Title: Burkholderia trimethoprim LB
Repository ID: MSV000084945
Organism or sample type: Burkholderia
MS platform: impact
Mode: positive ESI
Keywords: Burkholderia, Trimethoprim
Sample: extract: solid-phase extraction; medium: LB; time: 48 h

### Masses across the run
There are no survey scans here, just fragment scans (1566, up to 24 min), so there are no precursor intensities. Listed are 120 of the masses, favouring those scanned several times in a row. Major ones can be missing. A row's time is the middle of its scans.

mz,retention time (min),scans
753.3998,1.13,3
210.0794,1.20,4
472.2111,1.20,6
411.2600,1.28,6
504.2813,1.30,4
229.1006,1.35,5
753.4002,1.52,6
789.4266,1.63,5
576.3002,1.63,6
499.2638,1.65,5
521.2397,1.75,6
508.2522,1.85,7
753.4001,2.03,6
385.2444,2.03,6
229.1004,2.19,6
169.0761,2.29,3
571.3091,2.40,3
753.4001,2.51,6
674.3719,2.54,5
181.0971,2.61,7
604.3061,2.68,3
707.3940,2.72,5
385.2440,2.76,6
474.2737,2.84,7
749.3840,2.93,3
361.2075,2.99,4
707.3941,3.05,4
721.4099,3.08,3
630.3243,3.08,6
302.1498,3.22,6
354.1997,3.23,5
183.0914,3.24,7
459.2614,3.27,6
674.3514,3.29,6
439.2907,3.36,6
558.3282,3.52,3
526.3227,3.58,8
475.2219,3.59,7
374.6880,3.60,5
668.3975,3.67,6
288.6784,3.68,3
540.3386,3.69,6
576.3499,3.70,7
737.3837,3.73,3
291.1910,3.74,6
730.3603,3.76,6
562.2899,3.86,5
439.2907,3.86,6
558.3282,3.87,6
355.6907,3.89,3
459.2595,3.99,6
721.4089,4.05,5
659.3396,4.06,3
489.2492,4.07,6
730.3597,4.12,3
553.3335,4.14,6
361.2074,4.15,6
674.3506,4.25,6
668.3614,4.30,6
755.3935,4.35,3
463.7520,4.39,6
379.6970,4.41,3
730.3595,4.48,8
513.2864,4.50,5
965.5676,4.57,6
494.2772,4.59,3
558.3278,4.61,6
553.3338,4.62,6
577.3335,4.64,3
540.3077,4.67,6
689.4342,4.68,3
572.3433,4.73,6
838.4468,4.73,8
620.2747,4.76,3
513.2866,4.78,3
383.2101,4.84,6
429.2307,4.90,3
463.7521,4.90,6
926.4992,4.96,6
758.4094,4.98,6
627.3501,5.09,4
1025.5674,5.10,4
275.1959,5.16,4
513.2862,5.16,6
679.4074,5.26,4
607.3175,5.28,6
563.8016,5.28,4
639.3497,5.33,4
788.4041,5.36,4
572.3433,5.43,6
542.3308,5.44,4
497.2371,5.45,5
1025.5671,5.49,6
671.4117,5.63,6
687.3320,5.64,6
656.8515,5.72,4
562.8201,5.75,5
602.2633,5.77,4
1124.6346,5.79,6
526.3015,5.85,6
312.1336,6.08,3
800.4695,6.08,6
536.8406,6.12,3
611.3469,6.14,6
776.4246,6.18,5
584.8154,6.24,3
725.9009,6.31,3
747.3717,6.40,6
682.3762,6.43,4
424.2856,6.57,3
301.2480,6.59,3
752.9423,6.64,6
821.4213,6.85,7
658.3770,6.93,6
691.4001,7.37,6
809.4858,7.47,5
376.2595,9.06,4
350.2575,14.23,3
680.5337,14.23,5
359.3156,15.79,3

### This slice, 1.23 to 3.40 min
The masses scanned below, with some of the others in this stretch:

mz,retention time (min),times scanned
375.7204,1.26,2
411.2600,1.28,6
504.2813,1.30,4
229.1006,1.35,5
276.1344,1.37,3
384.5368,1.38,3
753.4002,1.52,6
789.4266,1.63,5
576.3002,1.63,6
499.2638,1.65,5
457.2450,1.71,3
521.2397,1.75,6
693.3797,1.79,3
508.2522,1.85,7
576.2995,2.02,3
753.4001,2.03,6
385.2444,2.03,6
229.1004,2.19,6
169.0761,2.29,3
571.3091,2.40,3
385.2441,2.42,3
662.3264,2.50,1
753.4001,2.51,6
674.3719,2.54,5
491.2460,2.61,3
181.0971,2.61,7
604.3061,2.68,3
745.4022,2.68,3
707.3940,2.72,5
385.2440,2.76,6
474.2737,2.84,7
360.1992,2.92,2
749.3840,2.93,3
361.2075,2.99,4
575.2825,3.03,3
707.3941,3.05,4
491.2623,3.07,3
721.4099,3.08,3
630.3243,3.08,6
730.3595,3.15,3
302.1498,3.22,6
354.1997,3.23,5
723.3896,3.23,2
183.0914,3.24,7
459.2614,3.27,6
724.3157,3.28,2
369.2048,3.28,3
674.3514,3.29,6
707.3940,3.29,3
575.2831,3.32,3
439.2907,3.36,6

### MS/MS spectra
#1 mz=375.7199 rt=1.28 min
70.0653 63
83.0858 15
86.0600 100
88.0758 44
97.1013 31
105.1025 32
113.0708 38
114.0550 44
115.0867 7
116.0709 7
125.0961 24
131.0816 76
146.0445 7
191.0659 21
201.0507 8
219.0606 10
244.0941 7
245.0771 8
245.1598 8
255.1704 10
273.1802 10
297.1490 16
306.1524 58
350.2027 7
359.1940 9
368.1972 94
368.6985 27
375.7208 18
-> Small ions: 131.0816 C5H11N2O2+, 125.0961 C8H13O+, 116.0709 C5H10NO2+, 115.0867 C5H11N2O+, 114.0550 C5H8NO2+, 113.0708 C5H9N2O+, 105.1025 C4H13N2O+, 97.1013 C7H13+, 88.0758 C4H10NO+, 86.0600 C4H8NO+, 83.0858 C6H11+, 70.0653 C4H8N+. Possible markers: 70.0653 (proline immonium). No confident formula. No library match.

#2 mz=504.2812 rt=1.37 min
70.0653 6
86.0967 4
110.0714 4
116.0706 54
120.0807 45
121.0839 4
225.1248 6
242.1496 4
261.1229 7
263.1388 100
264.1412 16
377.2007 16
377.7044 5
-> Likely formula C25H37N5O6 ([M+H]+, ion C25H38N5O6+). Confidence 0.99.
Peaks: 263.1388 = C14H19N2O3+; 261.1229 = C14H17N2O3+; 242.1496 = C11H20N3O3+; 120.0807 = C8H10N+; 116.0706 = C5H10NO2+; 110.0714 = C5H8N3+; 86.0967 = C5H12N+; 70.0653 = C4H8N+

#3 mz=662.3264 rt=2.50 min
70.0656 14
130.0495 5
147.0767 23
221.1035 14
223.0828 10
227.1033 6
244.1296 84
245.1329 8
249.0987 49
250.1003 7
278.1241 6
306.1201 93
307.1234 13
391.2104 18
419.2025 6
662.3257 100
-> Likely formula C29H43N9O9 ([M+H]+, ion C29H44N9O9+). Confidence 0.97. Class: Polypeptides.
Candidates for C29H43N9O9 [M+H]+, with the chance of each: CC(C)CC(NC(=O)CNC(=O)C(Cc1cnc[nH]1)NC(=O)C1CCC(=O)N1)C(=O)N1CCCC1C(=O)NC(CCC(N)=O)C(=O)O (in silico), p=0.12; CCC(C)C(NC(=O)CNC(=O)C(Cc1cnc[nH]1)NC(=O)C1CCC(=O)N1)C(=O)N1CCCC1C(=O)NC(CCC(N)=O)C(=O)O (in silico), p=0.09; other, p=0.79
Peaks: 662.3257 = C29H44N9O9+ precursor; 249.0987 = C11H13N4O3+; 223.0828 = C9H11N4O3+; 221.1035 = C10H13N4O2+; 147.0767 = C5H11N2O3+; 130.0495 = C5H8NO3+; 70.0656 = C4H8N+

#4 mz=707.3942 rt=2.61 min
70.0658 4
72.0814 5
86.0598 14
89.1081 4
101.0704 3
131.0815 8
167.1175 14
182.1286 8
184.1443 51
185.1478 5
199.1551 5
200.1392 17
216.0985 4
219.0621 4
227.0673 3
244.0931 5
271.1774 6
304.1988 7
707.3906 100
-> Small ions: 131.0815 C5H11N2O2+, 101.0704 C4H9N2O+, 86.0598 C4H8NO+, 72.0814 C4H10N+. No confident formula. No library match.

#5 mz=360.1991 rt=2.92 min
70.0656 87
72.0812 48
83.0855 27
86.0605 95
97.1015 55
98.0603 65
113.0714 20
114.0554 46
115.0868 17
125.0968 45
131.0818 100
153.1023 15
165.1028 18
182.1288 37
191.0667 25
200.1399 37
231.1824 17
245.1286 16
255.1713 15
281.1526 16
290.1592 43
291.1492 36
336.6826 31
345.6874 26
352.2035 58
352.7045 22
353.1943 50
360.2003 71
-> Small ions: 153.1023 C8H13N2O+, 131.0818 C5H11N2O2+, 125.0968 C8H13O+, 115.0868 C5H11N2O+, 114.0554 C5H8NO2+, 113.0714 C5H9N2O+, 98.0603 C5H8NO+, 97.1015 C7H13+, 86.0605 C4H8NO+, 83.0855 C6H11+, 72.0812 C4H10N+, 70.0656 C4H8N+. Possible markers: 70.0656 (proline immonium). No confident formula. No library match.

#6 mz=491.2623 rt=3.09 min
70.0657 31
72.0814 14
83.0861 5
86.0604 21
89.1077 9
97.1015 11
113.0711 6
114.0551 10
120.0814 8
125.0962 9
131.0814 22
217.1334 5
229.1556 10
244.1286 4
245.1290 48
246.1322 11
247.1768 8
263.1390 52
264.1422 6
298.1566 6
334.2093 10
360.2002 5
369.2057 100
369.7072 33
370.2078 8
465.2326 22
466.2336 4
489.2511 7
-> Small ions: 131.0814 C5H11N2O2+, 125.0962 C8H13O+, 120.0814 C8H10N+, 114.0551 C5H8NO2+, 113.0711 C5H9N2O+, 97.1015 C7H13+, 89.1077 C4H13N2+, 86.0604 C4H8NO+, 72.0814 C4H10N+, 70.0657 C4H8N+. Possible markers: 70.0657 (proline immonium). No confident formula. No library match.

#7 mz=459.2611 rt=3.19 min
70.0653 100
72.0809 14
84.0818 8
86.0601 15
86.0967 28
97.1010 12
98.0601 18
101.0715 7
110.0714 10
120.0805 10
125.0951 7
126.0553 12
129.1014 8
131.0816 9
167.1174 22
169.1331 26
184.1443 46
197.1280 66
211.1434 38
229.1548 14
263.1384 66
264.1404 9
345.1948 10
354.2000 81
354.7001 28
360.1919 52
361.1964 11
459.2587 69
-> Likely formula C24H34N4O5 ([M+H]+, ion C24H35N4O5+). Confidence 0.80.
Candidates for C24H34N4O5 [M+H]+, with the chance of each: CC(C)C(N)C(=O)N1CCCC1C(=O)N1CCCC1C(=O)NC(Cc1ccccc1)C(=O)O (in silico), p=0.20; other, p=0.80
Peaks: 459.2587 = C24H35N4O5+ precursor; 360.1919 = C19H26N3O4+ (C5H9NO lost); 345.1948 = C23H25N2O+; 263.1384 = C14H19N2O3+; 229.1548 = C11H21N2O3+; 211.1434 = C11H19N2O2+; 197.1280 = C10H17N2O2+; 184.1443 = C9H18N3O+; 169.1331 = C9H17N2O+; 167.1174 = C9H15N2O+; 131.0816 = C5H11N2O2+; 129.1014 = C6H13N2O+; 126.0553 = C6H8NO2+; 120.0805 = C8H10N+; 110.0714 = C5H8N3+; 101.0715 = C4H9N2O+; 98.0601 = C5H8NO+; 97.1010 = C7H13+; 86.0967 = C5H12N+; 86.0601 = C4H8NO+; 72.0809 = C4H10N+; 70.0653 = C4H8N+

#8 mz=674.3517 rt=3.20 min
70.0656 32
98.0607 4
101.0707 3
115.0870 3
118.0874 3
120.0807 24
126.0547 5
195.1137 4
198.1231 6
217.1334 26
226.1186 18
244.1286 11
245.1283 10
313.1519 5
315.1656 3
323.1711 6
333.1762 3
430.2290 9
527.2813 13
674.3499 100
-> [M+H]+ of C32H47N7O9; probably CC(C)C(NC(=O)C(CO)NC(=O)C(CCC(N)=O)NC(=O)C1CCCN1C(=O)C1CCCN1C(=O)C(N)Cc1ccccc1)C(=O)O or a near isomer. Confidence 0.76. Class: Polypeptides.
Peaks: 674.3499 = C32H48N7O9+ precursor; 527.2813 = C23H39N6O8+; 430.2290 = C18H32N5O7+; 333.1762 = C13H25N4O6+; 245.1283 = C14H17N2O2+; 244.1286 = C10H18N3O4+; 226.1186 = C10H16N3O3+; 217.1334 = C13H17N2O+; 198.1231 = C9H16N3O2+; 195.1137 = C10H15N2O2+; 126.0547 = C6H8NO2+; 120.0807 = C8H10N+; 115.0870 = C5H11N2O+; 101.0707 = C4H9N2O+; 98.0607 = C5H8NO+; 70.0656 = C4H8N+

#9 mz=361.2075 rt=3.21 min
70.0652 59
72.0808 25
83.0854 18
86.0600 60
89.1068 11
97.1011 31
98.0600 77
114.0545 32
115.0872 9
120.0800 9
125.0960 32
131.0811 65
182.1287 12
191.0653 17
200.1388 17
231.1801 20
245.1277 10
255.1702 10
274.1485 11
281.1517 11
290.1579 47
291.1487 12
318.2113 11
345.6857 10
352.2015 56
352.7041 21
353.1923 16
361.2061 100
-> Ion formula probably C15H29N4O6+. This spectrum alone may not be enough to confirm it. Confidence 0.56.
Peaks: 361.2061 = C15H29N4O6+ precursor; 255.1702 = C13H23N2O3+; 245.1277 = C14H17N2O2+; 200.1388 = C9H18N3O2+; 191.0653 = C6H11N2O5+; 182.1287 = C9H16N3O+; 131.0811 = C5H11N2O2+; 125.0960 = C8H13O+; 120.0800 = C8H10N+; 115.0872 = C5H11N2O+; 114.0545 = C5H8NO2+; 98.0600 = C5H8NO+; 97.1011 = C7H13+; 89.1068 = C4H13N2+; 86.0600 = C4H8NO+; 83.0854 = C6H11+; 72.0808 = C4H10N+; 70.0652 = C4H8N+

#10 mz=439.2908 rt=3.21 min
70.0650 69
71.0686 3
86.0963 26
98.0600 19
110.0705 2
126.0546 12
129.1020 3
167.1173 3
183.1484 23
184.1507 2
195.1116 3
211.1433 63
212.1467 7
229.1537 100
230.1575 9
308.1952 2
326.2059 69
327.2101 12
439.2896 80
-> Likely formula C22H38N4O5 ([M+H]+, ion C22H39N4O5+). Confidence 0.99. Class: Polypeptides.
Candidates for C22H38N4O5 [M+H]+, with the chance of each: CC(C)CC(N)C(=O)N1CCCC1C(=O)N1CCCC1C(=O)NC(CC(C)C)C(=O)O, p=0.04; CCC(C)C(NC(=O)C1CCCN1C(=O)C1CCCN1C(=O)C(N)CC(C)C)C(=O)O (in silico), p=0.04; CCC(C)C(N)C(=O)N1CCCC1C(=O)N1CCCC1C(=O)NC(C(=O)O)C(C)CC (in silico), p=0.03; CCC(C)C(N)C(=O)N1CCCC1C(=O)N1CCCC1C(=O)NC(CC(C)C)C(=O)O (in silico), p=0.03; other, p=0.86
Peaks: 439.2896 = C22H39N4O5+ precursor; 211.1433 = C11H19N2O2+; 183.1484 = C10H19N2O+; 126.0546 = C6H8NO2+; 98.0600 = C5H8NO+; 86.0963 = C5H12N+; 70.0650 = C4H8N+

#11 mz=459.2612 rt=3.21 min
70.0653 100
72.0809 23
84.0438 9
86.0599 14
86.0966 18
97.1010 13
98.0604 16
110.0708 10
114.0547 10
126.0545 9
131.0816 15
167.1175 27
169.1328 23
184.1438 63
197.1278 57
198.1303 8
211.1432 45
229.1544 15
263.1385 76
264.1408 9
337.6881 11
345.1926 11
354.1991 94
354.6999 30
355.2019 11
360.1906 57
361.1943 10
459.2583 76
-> Likely formula C24H34N4O5 ([M+H]+, ion C24H35N4O5+). Confidence 0.80.
Candidates for C24H34N4O5 [M+H]+, with the chance of each: CC(C)C(N)C(=O)N1CCCC1C(=O)N1CCCC1C(=O)NC(Cc1ccccc1)C(=O)O (in silico), p=0.20; other, p=0.80
Peaks: 459.2583 = C24H35N4O5+ precursor; 360.1906 = C19H26N3O4+ (C5H9NO lost); 345.1926 = C18H25N4O3+; 263.1385 = C14H19N2O3+; 229.1544 = C11H21N2O3+; 211.1432 = C11H19N2O2+; 197.1278 = C10H17N2O2+; 184.1438 = C9H18N3O+; 169.1328 = C9H17N2O+; 167.1175 = C9H15N2O+; 131.0816 = C5H11N2O2+; 126.0545 = C6H8NO2+; 114.0547 = C5H8NO2+; 110.0708 = C5H8N3+; 98.0604 = C5H8NO+; 97.1010 = C7H13+; 86.0966 = C5H12N+; 86.0599 = C4H8NO+; 84.0438 = C4H6NO+; 72.0809 = C4H10N+; 70.0653 = C4H8N+

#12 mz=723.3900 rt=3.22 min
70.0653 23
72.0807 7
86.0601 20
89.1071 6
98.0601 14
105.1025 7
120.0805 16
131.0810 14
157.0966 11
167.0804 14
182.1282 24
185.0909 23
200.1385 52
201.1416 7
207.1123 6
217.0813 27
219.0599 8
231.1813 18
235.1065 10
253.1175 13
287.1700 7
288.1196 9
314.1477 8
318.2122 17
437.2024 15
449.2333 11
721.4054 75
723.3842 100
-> Small ions: 131.0810 C5H11N2O2+, 120.0805 C8H10N+, 105.1025 C4H13N2O+, 98.0601 C5H8NO+, 89.1071 C4H13N2+, 86.0601 C4H8NO+, 72.0807 C4H10N+, 70.0653 C4H8N+. Possible markers: 120.0805 (phenylalanine immonium), 70.0653 (proline immonium). No confident formula. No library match.

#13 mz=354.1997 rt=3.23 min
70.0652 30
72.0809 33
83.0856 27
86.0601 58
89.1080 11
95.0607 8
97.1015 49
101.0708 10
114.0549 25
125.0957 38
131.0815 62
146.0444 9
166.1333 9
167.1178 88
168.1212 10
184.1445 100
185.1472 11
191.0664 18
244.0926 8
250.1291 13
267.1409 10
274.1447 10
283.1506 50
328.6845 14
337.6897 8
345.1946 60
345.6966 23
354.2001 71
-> Small ions: 167.1178 C9H15N2O+, 166.1333 C9H16N3+, 131.0815 C5H11N2O2+, 114.0549 C5H8NO2+, 101.0708 C4H9N2O+, 97.1015 C7H13+, 95.0607 C5H7N2+, 89.1080 C4H13N2+, 86.0601 C4H8NO+, 83.0856 C6H11+, 72.0809 C4H10N+, 70.0652 C4H8N+. Possible markers: 70.0652 (proline immonium). No confident formula. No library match.

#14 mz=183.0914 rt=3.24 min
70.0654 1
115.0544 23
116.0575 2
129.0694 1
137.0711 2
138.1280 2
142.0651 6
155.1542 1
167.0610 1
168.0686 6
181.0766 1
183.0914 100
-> [M+H]+ of C12H10N2, probably Harman, Cc1nccc2c1[nH]c1ccccc12. Confidence 0.85. Class: Harmala alkaloids.
Candidates for C12H10N2 [M+H]+, with the chance of each: Harman, Cc1nccc2c1[nH]c1ccccc12, p=0.85; other, p=0.15
Peaks: 183.0914 = C12H11N2+ precursor; 168.0686 = C11H8N2+•; 167.0610 = C11H7N2+ (CH4 lost); 142.0651 = C10H8N+ (C2H3N lost); 129.0694 = C10H9+ (C2H2N2 lost); 115.0544 = C9H7+ (C3H4N2 lost)

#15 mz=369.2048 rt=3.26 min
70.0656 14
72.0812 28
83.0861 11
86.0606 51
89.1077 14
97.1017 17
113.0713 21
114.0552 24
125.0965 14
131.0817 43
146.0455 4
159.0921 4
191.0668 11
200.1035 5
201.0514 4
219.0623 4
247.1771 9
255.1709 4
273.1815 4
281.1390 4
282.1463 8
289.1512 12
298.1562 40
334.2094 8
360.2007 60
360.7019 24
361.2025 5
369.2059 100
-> Small ions: 159.0921 C10H11N2+, 131.0817 C5H11N2O2+, 125.0965 C8H13O+, 114.0552 C5H8NO2+, 113.0713 C5H9N2O+, 97.1017 C7H13+, 89.1077 C4H13N2+, 86.0606 C4H8NO+, 83.0861 C6H11+, 72.0812 C4H10N+, 70.0656 C4H8N+. Possible markers: 70.0656 (proline immonium). No confident formula. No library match.

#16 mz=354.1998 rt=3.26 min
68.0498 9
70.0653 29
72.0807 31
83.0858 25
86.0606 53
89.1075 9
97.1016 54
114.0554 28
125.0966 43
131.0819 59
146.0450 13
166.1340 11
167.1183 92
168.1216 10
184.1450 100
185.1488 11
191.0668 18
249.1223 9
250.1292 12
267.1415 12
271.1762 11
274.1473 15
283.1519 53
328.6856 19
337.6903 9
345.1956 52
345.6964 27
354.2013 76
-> Small ions: 167.1183 C9H15N2O+, 166.1340 C9H16N3+, 146.0450 C5H8NO4+, 131.0819 C5H11N2O2+, 125.0966 C8H13O+, 114.0554 C5H8NO2+, 97.1016 C7H13+, 89.1075 C4H13N2+, 86.0606 C4H8NO+, 83.0858 C6H11+, 72.0807 C4H10N+, 70.0653 C4H8N+, 68.0498 C4H6N+. Possible markers: 70.0653 (proline immonium). No confident formula. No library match.

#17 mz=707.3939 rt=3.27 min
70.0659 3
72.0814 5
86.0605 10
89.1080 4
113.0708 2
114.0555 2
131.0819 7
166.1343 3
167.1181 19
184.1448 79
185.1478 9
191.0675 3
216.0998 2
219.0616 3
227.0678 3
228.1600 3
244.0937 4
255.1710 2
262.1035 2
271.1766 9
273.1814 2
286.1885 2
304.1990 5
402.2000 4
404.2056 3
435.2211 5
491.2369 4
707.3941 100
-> Small ions: 167.1181 C9H15N2O+, 131.0819 C5H11N2O2+, 86.0605 C4H8NO+, 72.0814 C4H10N+. No confident formula. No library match.

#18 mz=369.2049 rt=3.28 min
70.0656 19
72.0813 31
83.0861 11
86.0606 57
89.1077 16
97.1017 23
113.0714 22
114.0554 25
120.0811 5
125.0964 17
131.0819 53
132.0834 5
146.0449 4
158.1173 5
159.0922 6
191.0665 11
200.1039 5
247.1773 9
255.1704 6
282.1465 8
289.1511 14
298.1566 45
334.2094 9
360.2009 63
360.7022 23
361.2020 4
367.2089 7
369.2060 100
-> Small ions: 159.0922 C10H11N2+, 158.1173 C8H16NO2+, 146.0449 C5H8NO4+, 131.0819 C5H11N2O2+, 125.0964 C8H13O+, 120.0811 C8H10N+, 114.0554 C5H8NO2+, 113.0714 C5H9N2O+, 97.1017 C7H13+, 89.1077 C4H13N2+, 86.0606 C4H8NO+, 83.0861 C6H11+, 72.0813 C4H10N+, 70.0656 C4H8N+. Possible markers: 70.0656 (proline immonium). No confident formula. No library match.

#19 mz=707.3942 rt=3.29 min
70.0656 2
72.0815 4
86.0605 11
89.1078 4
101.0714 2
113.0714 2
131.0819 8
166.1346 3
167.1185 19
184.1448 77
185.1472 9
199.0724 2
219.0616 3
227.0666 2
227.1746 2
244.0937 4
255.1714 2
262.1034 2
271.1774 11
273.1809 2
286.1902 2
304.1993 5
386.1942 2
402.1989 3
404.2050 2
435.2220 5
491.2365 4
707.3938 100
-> Small ions: 167.1185 C9H15N2O+, 131.0819 C5H11N2O2+, 86.0605 C4H8NO+. No confident formula. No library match.

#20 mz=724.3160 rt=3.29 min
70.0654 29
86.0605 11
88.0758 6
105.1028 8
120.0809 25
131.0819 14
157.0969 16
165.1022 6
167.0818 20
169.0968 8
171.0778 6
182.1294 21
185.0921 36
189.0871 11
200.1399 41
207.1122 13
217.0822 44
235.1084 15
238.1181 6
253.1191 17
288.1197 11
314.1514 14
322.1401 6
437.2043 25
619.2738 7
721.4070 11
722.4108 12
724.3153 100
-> Likely formula C31H45N7O13 ([M+H]+, ion C31H46N7O13+). Confidence 0.71.
Candidates for C31H45N7O13 [M+H]+, with the chance of each: CC(NC(=O)C(CCC(=O)O)NC(=O)C(N)CO)C(=O)N1CCCC1C(=O)NC(CO)C(=O)NC(Cc1ccccc1)C(=O)NC(CO)C(=O)O (in silico), p=0.10; other, p=0.90
Peaks: 724.3153 = C31H46N7O13+ precursor; 238.1181 = C11H16N3O3+; 235.1084 = C12H15N2O3+; 217.0822 = C8H13N2O5+; 207.1122 = C11H15N2O2+; 200.1399 = C9H18N3O2+; 189.0871 = C7H13N2O4+; 185.0921 = C8H13N2O3+; 182.1294 = C9H16N3O+; 169.0968 = C8H13N2O2+; 167.0818 = C8H11N2O2+; 165.1022 = C9H13N2O+; 157.0969 = C7H13N2O2+; 131.0819 = C5H11N2O2+; 120.0809 = C8H10N+; 105.1028 = C4H13N2O+; 88.0758 = C4H10NO+; 86.0605 = C4H8NO+; 70.0654 = C4H8N+

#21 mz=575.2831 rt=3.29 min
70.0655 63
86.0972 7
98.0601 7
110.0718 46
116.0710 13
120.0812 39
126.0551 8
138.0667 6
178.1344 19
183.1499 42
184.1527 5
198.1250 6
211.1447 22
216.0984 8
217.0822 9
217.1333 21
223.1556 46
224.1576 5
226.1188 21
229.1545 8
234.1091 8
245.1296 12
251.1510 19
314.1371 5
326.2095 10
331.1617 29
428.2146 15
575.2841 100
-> [M+H]+ of C27H38N6O8; probably NC(=O)CCC(NC(=O)C1CCCN1C(=O)C1CCCN1C(=O)C(N)Cc1ccccc1)C(=O)NC(CO)C(=O)O or a near isomer. Confidence 0.75. Class: Polypeptides.
Peaks: 575.2841 = C27H39N6O8+ precursor; 428.2146 = C18H30N5O7+; 331.1617 = C13H23N4O6+; 251.1510 = C12H19N4O2+; 234.1091 = C8H16N3O5+; 229.1545 = C11H21N2O3+; 226.1188 = C10H16N3O3+; 223.1556 = C11H19N4O+; 217.1333 = C13H17N2O+; 217.0822 = C8H13N2O5+; 216.0984 = C8H14N3O4+; 211.1447 = C11H19N2O2+; 183.1499 = C10H19N2O+; 178.1344 = C10H16N3+; 138.0667 = C6H8N3O+; 126.0551 = C6H8NO2+; 120.0812 = C8H10N+; 116.0710 = C5H10NO2+; 110.0718 = C5H8N3+; 98.0601 = C5H8NO+; 86.0972 = C5H12N+; 70.0655 = C4H8N+

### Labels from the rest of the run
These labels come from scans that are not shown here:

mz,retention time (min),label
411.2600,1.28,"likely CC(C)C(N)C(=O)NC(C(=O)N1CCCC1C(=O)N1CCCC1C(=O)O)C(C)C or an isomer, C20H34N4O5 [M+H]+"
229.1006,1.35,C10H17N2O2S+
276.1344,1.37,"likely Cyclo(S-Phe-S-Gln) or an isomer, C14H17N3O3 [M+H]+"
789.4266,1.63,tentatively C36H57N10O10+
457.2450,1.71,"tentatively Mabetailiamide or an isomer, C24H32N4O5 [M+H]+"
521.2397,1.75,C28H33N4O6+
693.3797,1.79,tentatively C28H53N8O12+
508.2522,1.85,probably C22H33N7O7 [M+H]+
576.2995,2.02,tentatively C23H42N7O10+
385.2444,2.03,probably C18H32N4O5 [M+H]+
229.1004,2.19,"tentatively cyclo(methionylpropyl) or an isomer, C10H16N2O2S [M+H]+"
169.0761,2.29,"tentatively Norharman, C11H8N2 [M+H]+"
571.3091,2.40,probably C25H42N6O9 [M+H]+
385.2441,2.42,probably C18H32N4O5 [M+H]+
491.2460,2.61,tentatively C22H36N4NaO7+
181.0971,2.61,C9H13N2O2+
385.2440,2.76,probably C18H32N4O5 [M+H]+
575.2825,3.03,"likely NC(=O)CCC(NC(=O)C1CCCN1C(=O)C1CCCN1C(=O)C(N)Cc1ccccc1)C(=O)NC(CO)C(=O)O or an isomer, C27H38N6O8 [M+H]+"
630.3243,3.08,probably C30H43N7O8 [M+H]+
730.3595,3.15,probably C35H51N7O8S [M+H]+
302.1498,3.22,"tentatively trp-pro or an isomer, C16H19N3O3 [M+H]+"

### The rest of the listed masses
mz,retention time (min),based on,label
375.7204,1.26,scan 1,unassigned
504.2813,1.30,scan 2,probably C25H37N5O6 [M+H]+
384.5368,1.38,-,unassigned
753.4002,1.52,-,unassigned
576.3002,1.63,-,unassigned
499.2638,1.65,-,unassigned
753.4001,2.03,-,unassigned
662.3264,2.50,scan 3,probably C29H43N9O9 [M+H]+
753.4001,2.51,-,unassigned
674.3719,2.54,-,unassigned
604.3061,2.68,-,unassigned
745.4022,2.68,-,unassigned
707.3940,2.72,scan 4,unassigned
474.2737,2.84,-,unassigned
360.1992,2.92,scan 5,unassigned
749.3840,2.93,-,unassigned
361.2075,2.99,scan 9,tentatively C15H29N4O6+
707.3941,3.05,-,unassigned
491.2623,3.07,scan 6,unassigned
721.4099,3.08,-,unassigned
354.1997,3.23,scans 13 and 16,unassigned
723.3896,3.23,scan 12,unassigned
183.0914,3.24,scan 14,"likely Harman, C12H10N2 [M+H]+"
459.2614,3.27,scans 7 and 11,probably C24H34N4O5 [M+H]+
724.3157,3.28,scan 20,probably C31H45N7O13 [M+H]+
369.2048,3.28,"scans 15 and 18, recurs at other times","unassigned (perhaps background, or a peak's tail)"
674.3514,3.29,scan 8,"likely CC(C)C(NC(=O)C(CO)NC(=O)C(CCC(N)=O)NC(=O)C1CCCN1C(=O)C1CCCN1C(=O)C(N)Cc1ccccc1)C(=O)O or an isomer, C32H47N7O9 [M+H]+"
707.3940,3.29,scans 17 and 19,unassigned
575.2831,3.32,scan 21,"likely NC(=O)CCC(NC(=O)C1CCCN1C(=O)C1CCCN1C(=O)C(N)Cc1ccccc1)C(=O)NC(CO)C(=O)O or an isomer, C27H38N6O8 [M+H]+"
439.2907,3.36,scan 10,probably C22H38N4O5 [M+H]+